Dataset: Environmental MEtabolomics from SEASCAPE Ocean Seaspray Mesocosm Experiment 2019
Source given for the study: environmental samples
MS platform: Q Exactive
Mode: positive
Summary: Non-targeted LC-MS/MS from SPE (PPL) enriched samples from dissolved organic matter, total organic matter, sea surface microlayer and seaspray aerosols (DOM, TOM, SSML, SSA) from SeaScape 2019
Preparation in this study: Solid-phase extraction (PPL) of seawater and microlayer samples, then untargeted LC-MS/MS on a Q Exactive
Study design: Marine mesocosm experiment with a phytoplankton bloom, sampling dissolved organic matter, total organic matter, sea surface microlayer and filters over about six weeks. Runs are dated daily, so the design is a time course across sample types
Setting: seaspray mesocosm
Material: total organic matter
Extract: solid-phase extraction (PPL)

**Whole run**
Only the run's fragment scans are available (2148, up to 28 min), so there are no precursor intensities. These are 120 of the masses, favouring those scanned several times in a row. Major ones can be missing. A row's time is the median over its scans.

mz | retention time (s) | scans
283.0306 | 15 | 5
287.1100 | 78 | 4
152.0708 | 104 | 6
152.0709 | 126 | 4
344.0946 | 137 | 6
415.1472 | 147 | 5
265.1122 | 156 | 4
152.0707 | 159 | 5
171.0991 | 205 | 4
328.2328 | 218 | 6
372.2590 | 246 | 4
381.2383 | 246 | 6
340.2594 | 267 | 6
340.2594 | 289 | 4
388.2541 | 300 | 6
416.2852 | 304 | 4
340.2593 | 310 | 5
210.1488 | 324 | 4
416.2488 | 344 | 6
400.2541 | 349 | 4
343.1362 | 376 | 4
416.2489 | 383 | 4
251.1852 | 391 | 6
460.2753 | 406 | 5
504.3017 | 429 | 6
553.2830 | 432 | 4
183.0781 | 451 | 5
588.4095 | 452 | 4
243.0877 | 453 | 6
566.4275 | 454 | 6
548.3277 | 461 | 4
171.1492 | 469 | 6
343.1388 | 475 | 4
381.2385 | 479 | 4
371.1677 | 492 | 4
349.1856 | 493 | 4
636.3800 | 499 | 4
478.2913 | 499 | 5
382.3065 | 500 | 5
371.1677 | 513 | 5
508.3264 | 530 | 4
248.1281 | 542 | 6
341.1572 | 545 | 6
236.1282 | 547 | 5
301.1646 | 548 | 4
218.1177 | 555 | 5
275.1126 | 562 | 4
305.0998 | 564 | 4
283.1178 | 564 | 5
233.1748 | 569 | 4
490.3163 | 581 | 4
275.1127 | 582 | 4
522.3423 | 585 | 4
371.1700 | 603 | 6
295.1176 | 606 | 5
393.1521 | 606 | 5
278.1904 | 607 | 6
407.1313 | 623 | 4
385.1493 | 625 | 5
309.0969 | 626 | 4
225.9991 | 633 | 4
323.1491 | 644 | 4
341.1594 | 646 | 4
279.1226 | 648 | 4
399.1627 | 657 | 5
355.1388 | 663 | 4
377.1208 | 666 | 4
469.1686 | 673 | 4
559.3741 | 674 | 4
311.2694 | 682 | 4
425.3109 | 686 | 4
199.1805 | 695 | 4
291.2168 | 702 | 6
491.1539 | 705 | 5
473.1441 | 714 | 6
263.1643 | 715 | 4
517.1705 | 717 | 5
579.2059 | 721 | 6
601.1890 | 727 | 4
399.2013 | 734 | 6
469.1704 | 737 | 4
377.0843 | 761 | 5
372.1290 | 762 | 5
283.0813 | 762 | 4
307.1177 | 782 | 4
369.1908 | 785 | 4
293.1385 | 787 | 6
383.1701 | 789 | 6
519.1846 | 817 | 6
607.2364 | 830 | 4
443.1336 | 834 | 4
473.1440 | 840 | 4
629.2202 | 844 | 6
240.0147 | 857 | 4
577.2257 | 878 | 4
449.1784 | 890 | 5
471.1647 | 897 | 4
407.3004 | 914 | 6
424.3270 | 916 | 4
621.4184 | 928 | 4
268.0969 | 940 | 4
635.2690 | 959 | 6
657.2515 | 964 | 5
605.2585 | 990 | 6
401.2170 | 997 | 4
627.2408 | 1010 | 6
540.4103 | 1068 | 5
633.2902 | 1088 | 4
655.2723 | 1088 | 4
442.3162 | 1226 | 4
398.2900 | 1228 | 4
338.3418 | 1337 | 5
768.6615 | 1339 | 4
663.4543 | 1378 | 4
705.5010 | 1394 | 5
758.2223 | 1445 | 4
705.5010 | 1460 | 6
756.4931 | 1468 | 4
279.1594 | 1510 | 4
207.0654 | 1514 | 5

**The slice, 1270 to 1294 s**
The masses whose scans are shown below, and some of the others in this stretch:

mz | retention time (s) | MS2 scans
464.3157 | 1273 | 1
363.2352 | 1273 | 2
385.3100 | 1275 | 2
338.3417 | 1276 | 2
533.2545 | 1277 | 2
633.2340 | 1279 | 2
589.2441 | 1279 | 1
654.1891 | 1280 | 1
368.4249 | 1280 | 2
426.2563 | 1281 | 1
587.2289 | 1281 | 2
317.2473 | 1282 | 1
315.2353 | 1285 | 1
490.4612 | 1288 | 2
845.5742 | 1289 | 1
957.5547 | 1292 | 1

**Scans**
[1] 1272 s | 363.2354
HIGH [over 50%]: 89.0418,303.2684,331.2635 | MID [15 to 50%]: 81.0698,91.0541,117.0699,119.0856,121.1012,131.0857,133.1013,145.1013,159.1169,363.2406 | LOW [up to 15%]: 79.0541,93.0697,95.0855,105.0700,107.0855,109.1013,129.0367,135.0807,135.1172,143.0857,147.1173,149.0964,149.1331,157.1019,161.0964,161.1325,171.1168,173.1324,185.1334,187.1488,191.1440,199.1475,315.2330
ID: Candidate ion formulas, none certain: C22H35O2S+, score 0.87. If C22H35O2S+: peaks explained: 331.2635 C22H35O2+, 303.2684 C21H35O+, 199.1475 C15H19+, 191.1440 C13H19O+, 187.1488 C14H19+, 185.1334 C14H17+, 173.1324 C13H17+, 171.1168 C13H15+, 161.1325 C12H17+, 161.0964 C11H13O+, 159.1169 C12H15+, 157.1019 C12H13+, 149.1331 C11H17+, 149.0964 C10H13O+, 147.1173 C11H15+, 145.1013 C11H13+, 143.0857 C11H11+, 135.1172 C10H15+, 135.0807 C9H11O+, 133.1013 C10H13+, 131.0857 C10H11+, 129.0367 C6H9OS+, 121.1012 C9H13+, 119.0856 C9H11+, 117.0699 C9H9+, 109.1013 C8H13+, 107.0855 C8H11+, 105.0700 C8H9+, 95.0855 C7H11+, 93.0697 C7H9+, 91.0541 C7H7+, 89.0418 C4H9S+, 81.0698 C6H9+, 79.0541 C6H7+.

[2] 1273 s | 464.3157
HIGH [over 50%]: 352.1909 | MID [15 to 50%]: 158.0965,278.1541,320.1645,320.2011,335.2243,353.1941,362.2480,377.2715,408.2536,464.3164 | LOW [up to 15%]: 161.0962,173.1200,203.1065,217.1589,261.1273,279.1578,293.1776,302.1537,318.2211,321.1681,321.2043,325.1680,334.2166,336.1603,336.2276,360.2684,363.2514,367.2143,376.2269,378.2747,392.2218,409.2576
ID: Ion formula C30H42NO3+; adduct and structure open.
Assigned peaks:
  464.3164 precursor
  408.2536 C26H34NO3+ (loss of C4H8)
  377.2715 C26H35NO+•
  376.2269 C25H30NO2+ (loss of C5H12O)
  362.2480 C25H32NO+ (loss of C5H10O2)
  360.2684 C26H34N+ (loss of C4H8O3)
  352.1909 C22H26NO3+ (loss of C8H16)
  335.2243 C23H29NO+•
  334.2166 C23H28NO+ (loss of C7H14O2)
  320.2011 C22H26NO+ (loss of C8H16O2)
  320.1645 C21H22NO2+ (loss of C9H20O)
  278.1541 C19H20NO+ (loss of C11H22O2)
  173.1200 C12H15N+•
  161.0962 C11H13O+
  158.0965 C11H12N+

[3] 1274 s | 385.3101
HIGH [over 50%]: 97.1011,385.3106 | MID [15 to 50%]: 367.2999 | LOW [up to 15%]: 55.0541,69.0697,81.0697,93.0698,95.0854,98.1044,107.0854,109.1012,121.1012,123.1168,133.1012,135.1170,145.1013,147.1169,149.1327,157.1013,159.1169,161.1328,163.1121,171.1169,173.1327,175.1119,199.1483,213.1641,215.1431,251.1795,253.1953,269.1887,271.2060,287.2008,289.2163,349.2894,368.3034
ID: Ion formula C26H41O2+; adduct and structure open. Class: Steroids and steroid derivatives.
Assigned peaks:
  385.3106 precursor
  367.2999 C26H39O+ (loss of H2O)
  349.2894 C26H37+ (loss of 2 H2O)
  271.2060 C19H27O+ (loss of C7H14O)
  253.1953 C19H25+ (loss of C7H16O2)
  175.1119 C12H15O+
  159.1169 C12H15+
  157.1013 C12H13+
  147.1169 C11H15+
  145.1013 C11H13+
  135.1170 C10H15+
  133.1012 C10H13+
  123.1168 C9H15+
  121.1012 C9H13+
  109.1012 C8H13+
  107.0854 C8H11+
  97.1011 C7H13+
  95.0854 C7H11+
  81.0697 C6H9+
  69.0697 C5H9+
  55.0541 C4H7+

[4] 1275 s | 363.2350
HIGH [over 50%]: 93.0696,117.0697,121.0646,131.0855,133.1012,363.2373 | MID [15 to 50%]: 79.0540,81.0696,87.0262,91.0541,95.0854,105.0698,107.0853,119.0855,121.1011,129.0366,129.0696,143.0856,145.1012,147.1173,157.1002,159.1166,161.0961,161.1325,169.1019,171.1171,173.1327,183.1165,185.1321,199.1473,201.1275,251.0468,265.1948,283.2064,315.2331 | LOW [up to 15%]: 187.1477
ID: Candidate ion formulas, none certain: C22H35O2S+, score 0.85. If C22H35O2S+: peaks explained: 283.2064 C20H27O+, 265.1948 C20H25+, 201.1275 C14H17O+, 199.1473 C15H19+, 187.1477 C14H19+, 185.1321 C14H17+, 183.1165 C14H15+, 173.1327 C13H17+, 171.1171 C13H15+, 169.1019 C13H13+, 161.1325 C12H17+, 161.0961 C11H13O+, 159.1166 C12H15+, 157.1002 C12H13+, 147.1173 C11H15+, 145.1012 C11H13+, 143.0856 C11H11+, 133.1012 C10H13+, 131.0855 C10H11+, 129.0696 C10H9+, 129.0366 C6H9OS+, 121.1011 C9H13+, 121.0646 C8H9O+, 119.0855 C9H11+, 117.0697 C9H9+, 107.0853 C8H11+, 105.0698 C8H9+, 95.0854 C7H11+, 93.0696 C7H9+, 91.0541 C7H7+, 87.0262 C4H7S+, 81.0696 C6H9+, 79.0540 C6H7+.

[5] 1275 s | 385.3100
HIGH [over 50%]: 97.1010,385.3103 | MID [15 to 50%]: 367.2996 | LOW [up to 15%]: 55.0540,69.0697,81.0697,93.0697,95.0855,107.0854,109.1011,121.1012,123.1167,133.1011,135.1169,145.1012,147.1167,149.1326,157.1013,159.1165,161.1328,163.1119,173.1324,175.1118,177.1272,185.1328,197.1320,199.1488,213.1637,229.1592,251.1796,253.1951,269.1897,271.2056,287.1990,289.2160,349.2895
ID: Ion formula C26H41O2+; adduct and structure open. Class: Steroids and steroid derivatives.
Assigned peaks:
  385.3103 precursor
  367.2996 C26H39O+ (loss of H2O)
  349.2895 C26H37+ (loss of 2 H2O)
  289.2160 C19H29O2+ (loss of C7H12)
  271.2056 C19H27O+ (loss of C7H14O)
  269.1897 C19H25O+ (loss of C7H16O)
  253.1951 C19H25+ (loss of C7H16O2)
  175.1118 C12H15O+
  163.1119 C11H15O+
  159.1165 C12H15+
  157.1013 C12H13+
  147.1167 C11H15+
  135.1169 C10H15+
  133.1011 C10H13+
  123.1167 C9H15+
  121.1012 C9H13+
  109.1011 C8H13+
  107.0854 C8H11+
  97.1010 C7H13+
  95.0855 C7H11+
  81.0697 C6H9+
  69.0697 C5H9+
  55.0540 C4H7+

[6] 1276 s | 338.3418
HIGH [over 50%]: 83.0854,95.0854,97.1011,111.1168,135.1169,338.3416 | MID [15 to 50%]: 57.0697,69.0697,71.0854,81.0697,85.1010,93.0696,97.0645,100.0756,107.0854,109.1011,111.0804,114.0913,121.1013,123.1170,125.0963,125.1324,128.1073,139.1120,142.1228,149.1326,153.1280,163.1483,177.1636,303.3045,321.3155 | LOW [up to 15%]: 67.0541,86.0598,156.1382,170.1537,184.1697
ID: [M+H]+ of FA 22:1 amide, C22H43NO; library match, given at the level the spectrum supports. Class: fatty acid amide.
Assigned peaks:
  338.3416 precursor
  321.3155 C22H41O+ (loss of NH3)
  303.3045 C22H39+ (loss of H2O + NH3)
  184.1697 C11H22NO+ (loss of C11H22)
  177.1636 C13H21+
  170.1537 C10H20NO+ (loss of C12H24)
  163.1483 C12H19+
  156.1382 C9H18NO+ (loss of C13H26)
  153.1280 C10H17O+ (loss of C12H27N)
  149.1326 C11H17+
  142.1228 C8H16NO+ (loss of C14H28)
  139.1120 C9H15O+ (loss of C13H29N)
  135.1169 C10H15+
  128.1073 C7H14NO+
  125.1324 C9H17+
  125.0963 C8H13O+
  123.1170 C9H15+
  121.1013 C9H13+
  114.0913 C6H12NO+
  111.1168 C8H15+
  111.0804 C7H11O+
  109.1011 C8H13+
  107.0854 C8H11+
  100.0756 C5H10NO+
  97.1011 C7H13+
  97.0645 C6H9O+
  95.0854 C7H11+
  93.0696 C7H9+
  86.0598 C4H8NO+
  85.1010 C6H13+
  83.0854 C6H11+
  81.0697 C6H9+
  71.0854 C5H11+
  69.0697 C5H9+
  67.0541 C5H7+
  57.0697 C4H9+

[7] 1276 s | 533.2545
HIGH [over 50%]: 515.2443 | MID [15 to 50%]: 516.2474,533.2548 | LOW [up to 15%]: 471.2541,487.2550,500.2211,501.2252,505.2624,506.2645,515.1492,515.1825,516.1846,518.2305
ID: Best ion formula, uncertain: C33H33N4O3+.
Assigned peaks:
  533.2548 precursor
  515.2443 C33H31N4O2+ (loss of H2O)

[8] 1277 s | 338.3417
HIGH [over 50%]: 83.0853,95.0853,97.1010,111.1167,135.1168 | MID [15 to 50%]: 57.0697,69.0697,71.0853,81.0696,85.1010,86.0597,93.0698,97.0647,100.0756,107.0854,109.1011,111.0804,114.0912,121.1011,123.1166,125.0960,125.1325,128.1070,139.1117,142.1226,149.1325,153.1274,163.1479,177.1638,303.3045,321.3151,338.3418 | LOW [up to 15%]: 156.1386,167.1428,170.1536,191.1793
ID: Likely formula C22H43NO ([M+H]+, ion C22H44NO+). Class: Fatty Acyls.
Assigned peaks:
  338.3418 precursor
  321.3151 C22H41O+ (loss of NH3)
  303.3045 C22H39+ (loss of H2O + NH3)
  177.1638 C13H21+
  170.1536 C10H20NO+ (loss of C12H24)
  167.1428 C11H19O+ (loss of C11H25N)
  163.1479 C12H19+
  156.1386 C9H18NO+ (loss of C13H26)
  153.1274 C10H17O+ (loss of C12H27N)
  149.1325 C11H17+
  142.1226 C8H16NO+ (loss of C14H28)
  139.1117 C9H15O+ (loss of C13H29N)
  135.1168 C10H15+
  128.1070 C7H14NO+
  125.1325 C9H17+
  125.0960 C8H13O+
  123.1166 C9H15+
  121.1011 C9H13+
  114.0912 C6H12NO+
  111.1167 C8H15+
  111.0804 C7H11O+
  109.1011 C8H13+
  107.0854 C8H11+
  100.0756 C5H10NO+
  97.1010 C7H13+
  97.0647 C6H9O+
  95.0853 C7H11+
  93.0698 C7H9+
  86.0597 C4H8NO+
  85.1010 C6H13+
  83.0853 C6H11+
  81.0696 C6H9+
  71.0853 C5H11+
  69.0697 C5H9+
  57.0697 C4H9+

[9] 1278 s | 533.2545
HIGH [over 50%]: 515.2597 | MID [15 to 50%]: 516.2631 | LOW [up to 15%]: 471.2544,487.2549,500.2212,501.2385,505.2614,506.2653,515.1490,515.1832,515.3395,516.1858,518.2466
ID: Best ion formula, uncertain: C33H33N4O3+. A better scan would help confirm this. Some main peaks are unassigned, so the spectrum may be mixed.

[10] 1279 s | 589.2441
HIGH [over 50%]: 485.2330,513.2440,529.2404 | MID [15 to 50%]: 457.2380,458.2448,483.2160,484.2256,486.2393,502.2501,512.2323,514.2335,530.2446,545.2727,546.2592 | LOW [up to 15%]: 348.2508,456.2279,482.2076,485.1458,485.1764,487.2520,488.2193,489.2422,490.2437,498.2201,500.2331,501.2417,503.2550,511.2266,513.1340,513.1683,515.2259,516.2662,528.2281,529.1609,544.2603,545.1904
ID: Candidate ion formulas, none certain: C30H36F3N4O3S+, score 0.14.

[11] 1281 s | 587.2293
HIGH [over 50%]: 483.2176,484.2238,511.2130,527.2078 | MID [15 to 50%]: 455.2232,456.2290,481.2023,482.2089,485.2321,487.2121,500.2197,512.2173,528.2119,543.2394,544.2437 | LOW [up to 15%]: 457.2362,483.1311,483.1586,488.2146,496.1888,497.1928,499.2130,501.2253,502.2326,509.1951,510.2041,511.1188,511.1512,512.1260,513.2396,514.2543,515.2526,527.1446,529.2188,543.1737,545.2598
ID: Best ion formula, uncertain: C35H31N4O5+. A better scan would help confirm this.
Assigned peaks:
  543.2394 C34H31N4O3+ (loss of CO2)
  527.2078 C33H27N4O3+ (loss of C2H4O2)
  513.2396 C34H31N3O2+•
  511.2130 C33H27N4O2+ (loss of C2H4O3)
  500.2197 C32H28N4O2+•
  499.2130 C32H27N4O2+ (loss of C3H4O3)
  496.1888 C32H24N4O2+•
  487.2121 C31H27N4O2+ (loss of C4H4O3)
  485.2321 C32H29N4O+ (loss of C3H2O4)
  483.1586 C33H23O4+ (loss of C2H8N4O)
  481.2023 C32H25N4O+ (loss of C3H6O4)
  455.2232 C31H27N4+ (loss of C4H4O5)
Possible structures for C35H30N4O5 [M+H]+ (probability):
  C=CC1=C(C)c2cc3[nH]c(c(C=CC(=O)O)c3C)c3c4nc(cc5[nH]c(cc1n2)c(C)c5C=C)C(C)=C4C(=O)C3C(=O)OC 27%
  none of these 73%

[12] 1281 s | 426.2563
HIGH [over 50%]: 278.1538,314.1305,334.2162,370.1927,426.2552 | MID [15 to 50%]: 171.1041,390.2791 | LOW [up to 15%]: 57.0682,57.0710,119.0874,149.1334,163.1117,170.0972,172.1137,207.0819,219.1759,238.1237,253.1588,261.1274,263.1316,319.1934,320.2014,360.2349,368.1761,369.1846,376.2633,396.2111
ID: Candidate ion formulas, none certain: C27H37ClNO+, score 0.17. Neutral losses: HCl to 390.2791, C4H8 to 370.1927. Low-mass fragments fit 163.1117 C11H15O+.

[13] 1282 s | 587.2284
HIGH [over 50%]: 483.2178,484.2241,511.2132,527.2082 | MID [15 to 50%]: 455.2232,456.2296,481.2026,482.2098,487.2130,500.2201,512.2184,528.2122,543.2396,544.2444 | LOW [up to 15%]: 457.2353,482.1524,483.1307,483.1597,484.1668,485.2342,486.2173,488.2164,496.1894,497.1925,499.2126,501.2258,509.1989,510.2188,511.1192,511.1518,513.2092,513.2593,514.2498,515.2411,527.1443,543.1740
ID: Best ion formula, uncertain: C35H31N4O5+. A better scan would help confirm this.
Assigned peaks:
  543.2396 C34H31N4O3+ (loss of CO2)
  527.2082 C33H27N4O3+ (loss of C2H4O2)
  511.2132 C33H27N4O2+ (loss of C2H4O3)
  500.2201 C32H28N4O2+•
  499.2126 C32H27N4O2+ (loss of C3H4O3)
  487.2130 C31H27N4O2+ (loss of C4H4O3)
  485.2342 C32H29N4O+ (loss of C3H2O4)
  481.2026 C32H25N4O+ (loss of C3H6O4)
  456.2296 C31H28N4+•
  455.2232 C31H27N4+ (loss of C4H4O5)
Possible structures for C35H30N4O5 [M+H]+ (probability):
  C=CC1=C(C)c2cc3[nH]c(c(C=CC(=O)O)c3C)c3c4nc(cc5[nH]c(cc1n2)c(C)c5C=C)C(C)=C4C(=O)C3C(=O)OC 27%
  none of these 73%

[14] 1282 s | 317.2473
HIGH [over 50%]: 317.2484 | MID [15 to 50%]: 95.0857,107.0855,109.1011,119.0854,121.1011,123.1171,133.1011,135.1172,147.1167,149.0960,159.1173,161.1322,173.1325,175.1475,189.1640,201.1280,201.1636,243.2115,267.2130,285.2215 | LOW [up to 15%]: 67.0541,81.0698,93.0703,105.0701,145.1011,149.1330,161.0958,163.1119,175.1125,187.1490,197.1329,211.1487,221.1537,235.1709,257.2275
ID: Level 3: related to FA 20:5 ethyl ester, with -CH2 (-14.0157 Da). Ion C21H33O2+, neutral C21H32O2. Suggests one CH2 fewer (demethylated form or lower homolog).
Assigned peaks:
  317.2484 precursor
  285.2215 C20H29O+ (loss of CH4O)
  243.2115 C18H27+ (loss of C3H6O2)
  221.1537 C14H21O2+ (loss of C7H12)
  201.1636 C15H21+ (loss of C6H12O2)
  201.1280 C14H17O+ (loss of C7H16O)
  189.1640 C14H21+ (loss of C7H12O2)
  187.1490 C14H19+ (loss of C7H14O2)
  175.1475 C13H19+ (loss of C8H14O2)
  175.1125 C12H15O+ (loss of C9H18O)
  173.1325 C13H17+ (loss of C8H16O2)
  163.1119 C11H15O+ (loss of C10H18O)
  161.1322 C12H17+ (loss of C9H16O2)
  161.0958 C11H13O+ (loss of C10H20O)
  159.1173 C12H15+ (loss of C9H18O2)
  149.1330 C11H17+ (loss of C10H16O2)
  149.0960 C10H13O+ (loss of C11H20O)
  147.1167 C11H15+ (loss of C10H18O2)
  145.1011 C11H13+ (loss of C10H20O2)
  135.1172 C10H15+ (loss of C11H18O2)
  133.1011 C10H13+ (loss of C11H20O2)
  123.1171 C9H15+ (loss of C12H18O2)
  121.1011 C9H13+ (loss of C12H20O2)
  119.0854 C9H11+ (loss of C12H22O2)
  109.1011 C8H13+
  107.0855 C8H11+
  105.0701 C8H9+
  95.0857 C7H11+
  93.0703 C7H9+
  81.0698 C6H9+
  67.0541 C5H7+

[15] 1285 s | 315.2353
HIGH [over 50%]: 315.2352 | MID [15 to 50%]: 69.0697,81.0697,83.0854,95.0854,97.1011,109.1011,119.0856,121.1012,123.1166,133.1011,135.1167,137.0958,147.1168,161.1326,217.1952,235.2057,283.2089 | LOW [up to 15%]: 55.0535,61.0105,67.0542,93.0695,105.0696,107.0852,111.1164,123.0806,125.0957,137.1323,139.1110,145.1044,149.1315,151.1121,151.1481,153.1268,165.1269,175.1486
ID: Candidate ion formulas, none certain: C18H35O2S+, score 0.89. If C18H35O2S+: assigned ions: 283.2089 C17H31OS+, 235.2057 C16H27O+, 217.1952 C16H25+, 165.1269 C11H17O+, 161.1326 C12H17+, 153.1268 C10H17O+, 151.1481 C11H19+, 151.1121 C10H15O+, 149.1315 C11H17+, 147.1168 C11H15+, 145.1044 C8H17S+, 139.1110 C9H15O+, 137.1323 C10H17+, 137.0958 C9H13O+, 135.1167 C10H15+, 133.1011 C10H13+, 125.0957 C8H13O+, 123.1166 C9H15+, 123.0806 C8H11O+, 121.1012 C9H13+, 119.0856 C9H11+, 111.1164 C8H15+, 109.1011 C8H13+, 107.0852 C8H11+, 105.0696 C8H9+, 97.1011 C7H13+, 95.0854 C7H11+, 93.0695 C7H9+, 83.0854 C6H11+, 81.0697 C6H9+, 69.0697 C5H9+, 67.0542 C5H7+, 61.0105 C2H5S+, 55.0535 C4H7+. Neutral losses: CH4O to 283.2089.

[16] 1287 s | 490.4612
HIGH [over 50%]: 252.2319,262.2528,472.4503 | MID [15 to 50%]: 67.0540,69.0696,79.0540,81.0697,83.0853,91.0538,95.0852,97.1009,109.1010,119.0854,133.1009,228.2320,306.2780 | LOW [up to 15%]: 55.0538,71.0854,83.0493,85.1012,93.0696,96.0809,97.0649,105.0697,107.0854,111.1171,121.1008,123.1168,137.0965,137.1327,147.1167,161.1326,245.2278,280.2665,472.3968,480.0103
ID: Ion formula C32H60NO2+; adduct and structure open.
Assigned peaks:
  472.4503 C32H58NO+ (loss of H2O)
  262.2528 C18H32N+
  252.2319 C16H30NO+
  228.2320 C14H30NO+
  161.1326 C12H17+
  147.1167 C11H15+
  137.1327 C10H17+
  137.0965 C9H13O+
  133.1009 C10H13+
  123.1168 C9H15+
  121.1008 C9H13+
  119.0854 C9H11+
  111.1171 C8H15+
  109.1010 C8H13+
  107.0854 C8H11+
  105.0697 C8H9+
  97.1009 C7H13+
  97.0649 C6H9O+
  96.0809 C6H10N+
  95.0852 C7H11+
  93.0696 C7H9+
  91.0538 C7H7+
  85.1012 C6H13+
  83.0853 C6H11+
  83.0493 C5H7O+
  81.0697 C6H9+
  79.0540 C6H7+
  71.0854 C5H11+
  69.0696 C5H9+
  67.0540 C5H7+
  55.0538 C4H7+

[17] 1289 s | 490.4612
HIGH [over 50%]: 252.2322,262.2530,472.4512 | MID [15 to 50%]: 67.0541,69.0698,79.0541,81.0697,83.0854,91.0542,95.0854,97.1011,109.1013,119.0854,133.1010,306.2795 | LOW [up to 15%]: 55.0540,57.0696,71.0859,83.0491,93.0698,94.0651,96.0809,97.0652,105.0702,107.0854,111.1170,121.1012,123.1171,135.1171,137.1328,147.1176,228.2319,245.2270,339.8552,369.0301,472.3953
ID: Ion formula C32H60NO2+; adduct and structure open.
Assigned peaks:
  472.4512 C32H58NO+ (loss of H2O)
  306.2795 C20H36NO+ (loss of C12H24O)
  262.2530 C18H32N+
  252.2322 C16H30NO+
  245.2270 C18H29+
  228.2319 C14H30NO+
  147.1176 C11H15+
  137.1328 C10H17+
  135.1171 C10H15+
  133.1010 C10H13+
  123.1171 C9H15+
  121.1012 C9H13+
  119.0854 C9H11+
  111.1170 C8H15+
  109.1013 C8H13+
  107.0854 C8H11+
  105.0702 C8H9+
  97.1011 C7H13+
  97.0652 C6H9O+
  96.0809 C6H10N+
  95.0854 C7H11+
  94.0651 C6H8N+
  93.0698 C7H9+
  91.0542 C7H7+
  83.0854 C6H11+
  83.0491 C5H7O+
  81.0697 C6H9+
  79.0541 C6H7+
  71.0859 C5H11+
  69.0698 C5H9+
  67.0541 C5H7+
  57.0696 C4H9+
  55.0540 C4H7+

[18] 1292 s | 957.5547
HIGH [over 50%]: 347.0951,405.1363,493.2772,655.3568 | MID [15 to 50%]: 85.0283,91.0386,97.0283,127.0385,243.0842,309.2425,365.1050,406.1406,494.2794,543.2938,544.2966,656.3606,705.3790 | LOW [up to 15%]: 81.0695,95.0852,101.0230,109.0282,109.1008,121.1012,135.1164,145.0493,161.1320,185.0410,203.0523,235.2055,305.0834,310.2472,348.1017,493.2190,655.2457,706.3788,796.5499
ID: Low-mass fragments fit 161.1320 C12H17+, 145.0493 C6H9O4+, 135.1164 C10H15+, 127.0385 C6H7O3+, 121.1012 C9H13+, 109.1008 C8H13+, 109.0282 C6H5O2+, 101.0230 C4H5O3+, 97.0283 C5H5O2+, 95.0852 C7H11+, 91.0386 C3H7O3+, 85.0283 C4H5O2+, 81.0695 C6H9+.

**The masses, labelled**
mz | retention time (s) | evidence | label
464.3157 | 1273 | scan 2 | C30H42NO3+
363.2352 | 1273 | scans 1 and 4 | no label
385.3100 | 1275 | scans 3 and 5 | C26H41O2+
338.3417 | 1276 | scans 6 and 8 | putatively FA 22:1 amide, C22H43NO [M+H]+, usually a lab contaminant
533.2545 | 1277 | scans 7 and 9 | tentatively C33H33N4O3+
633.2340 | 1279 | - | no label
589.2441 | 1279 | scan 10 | no label
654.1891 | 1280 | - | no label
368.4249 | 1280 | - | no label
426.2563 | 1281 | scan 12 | no label
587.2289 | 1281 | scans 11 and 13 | tentatively C35H31N4O5+
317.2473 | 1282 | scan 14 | C21H33O2+
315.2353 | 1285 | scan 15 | no label
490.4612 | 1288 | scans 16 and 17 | C32H60NO2+
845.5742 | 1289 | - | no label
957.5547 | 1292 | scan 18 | no label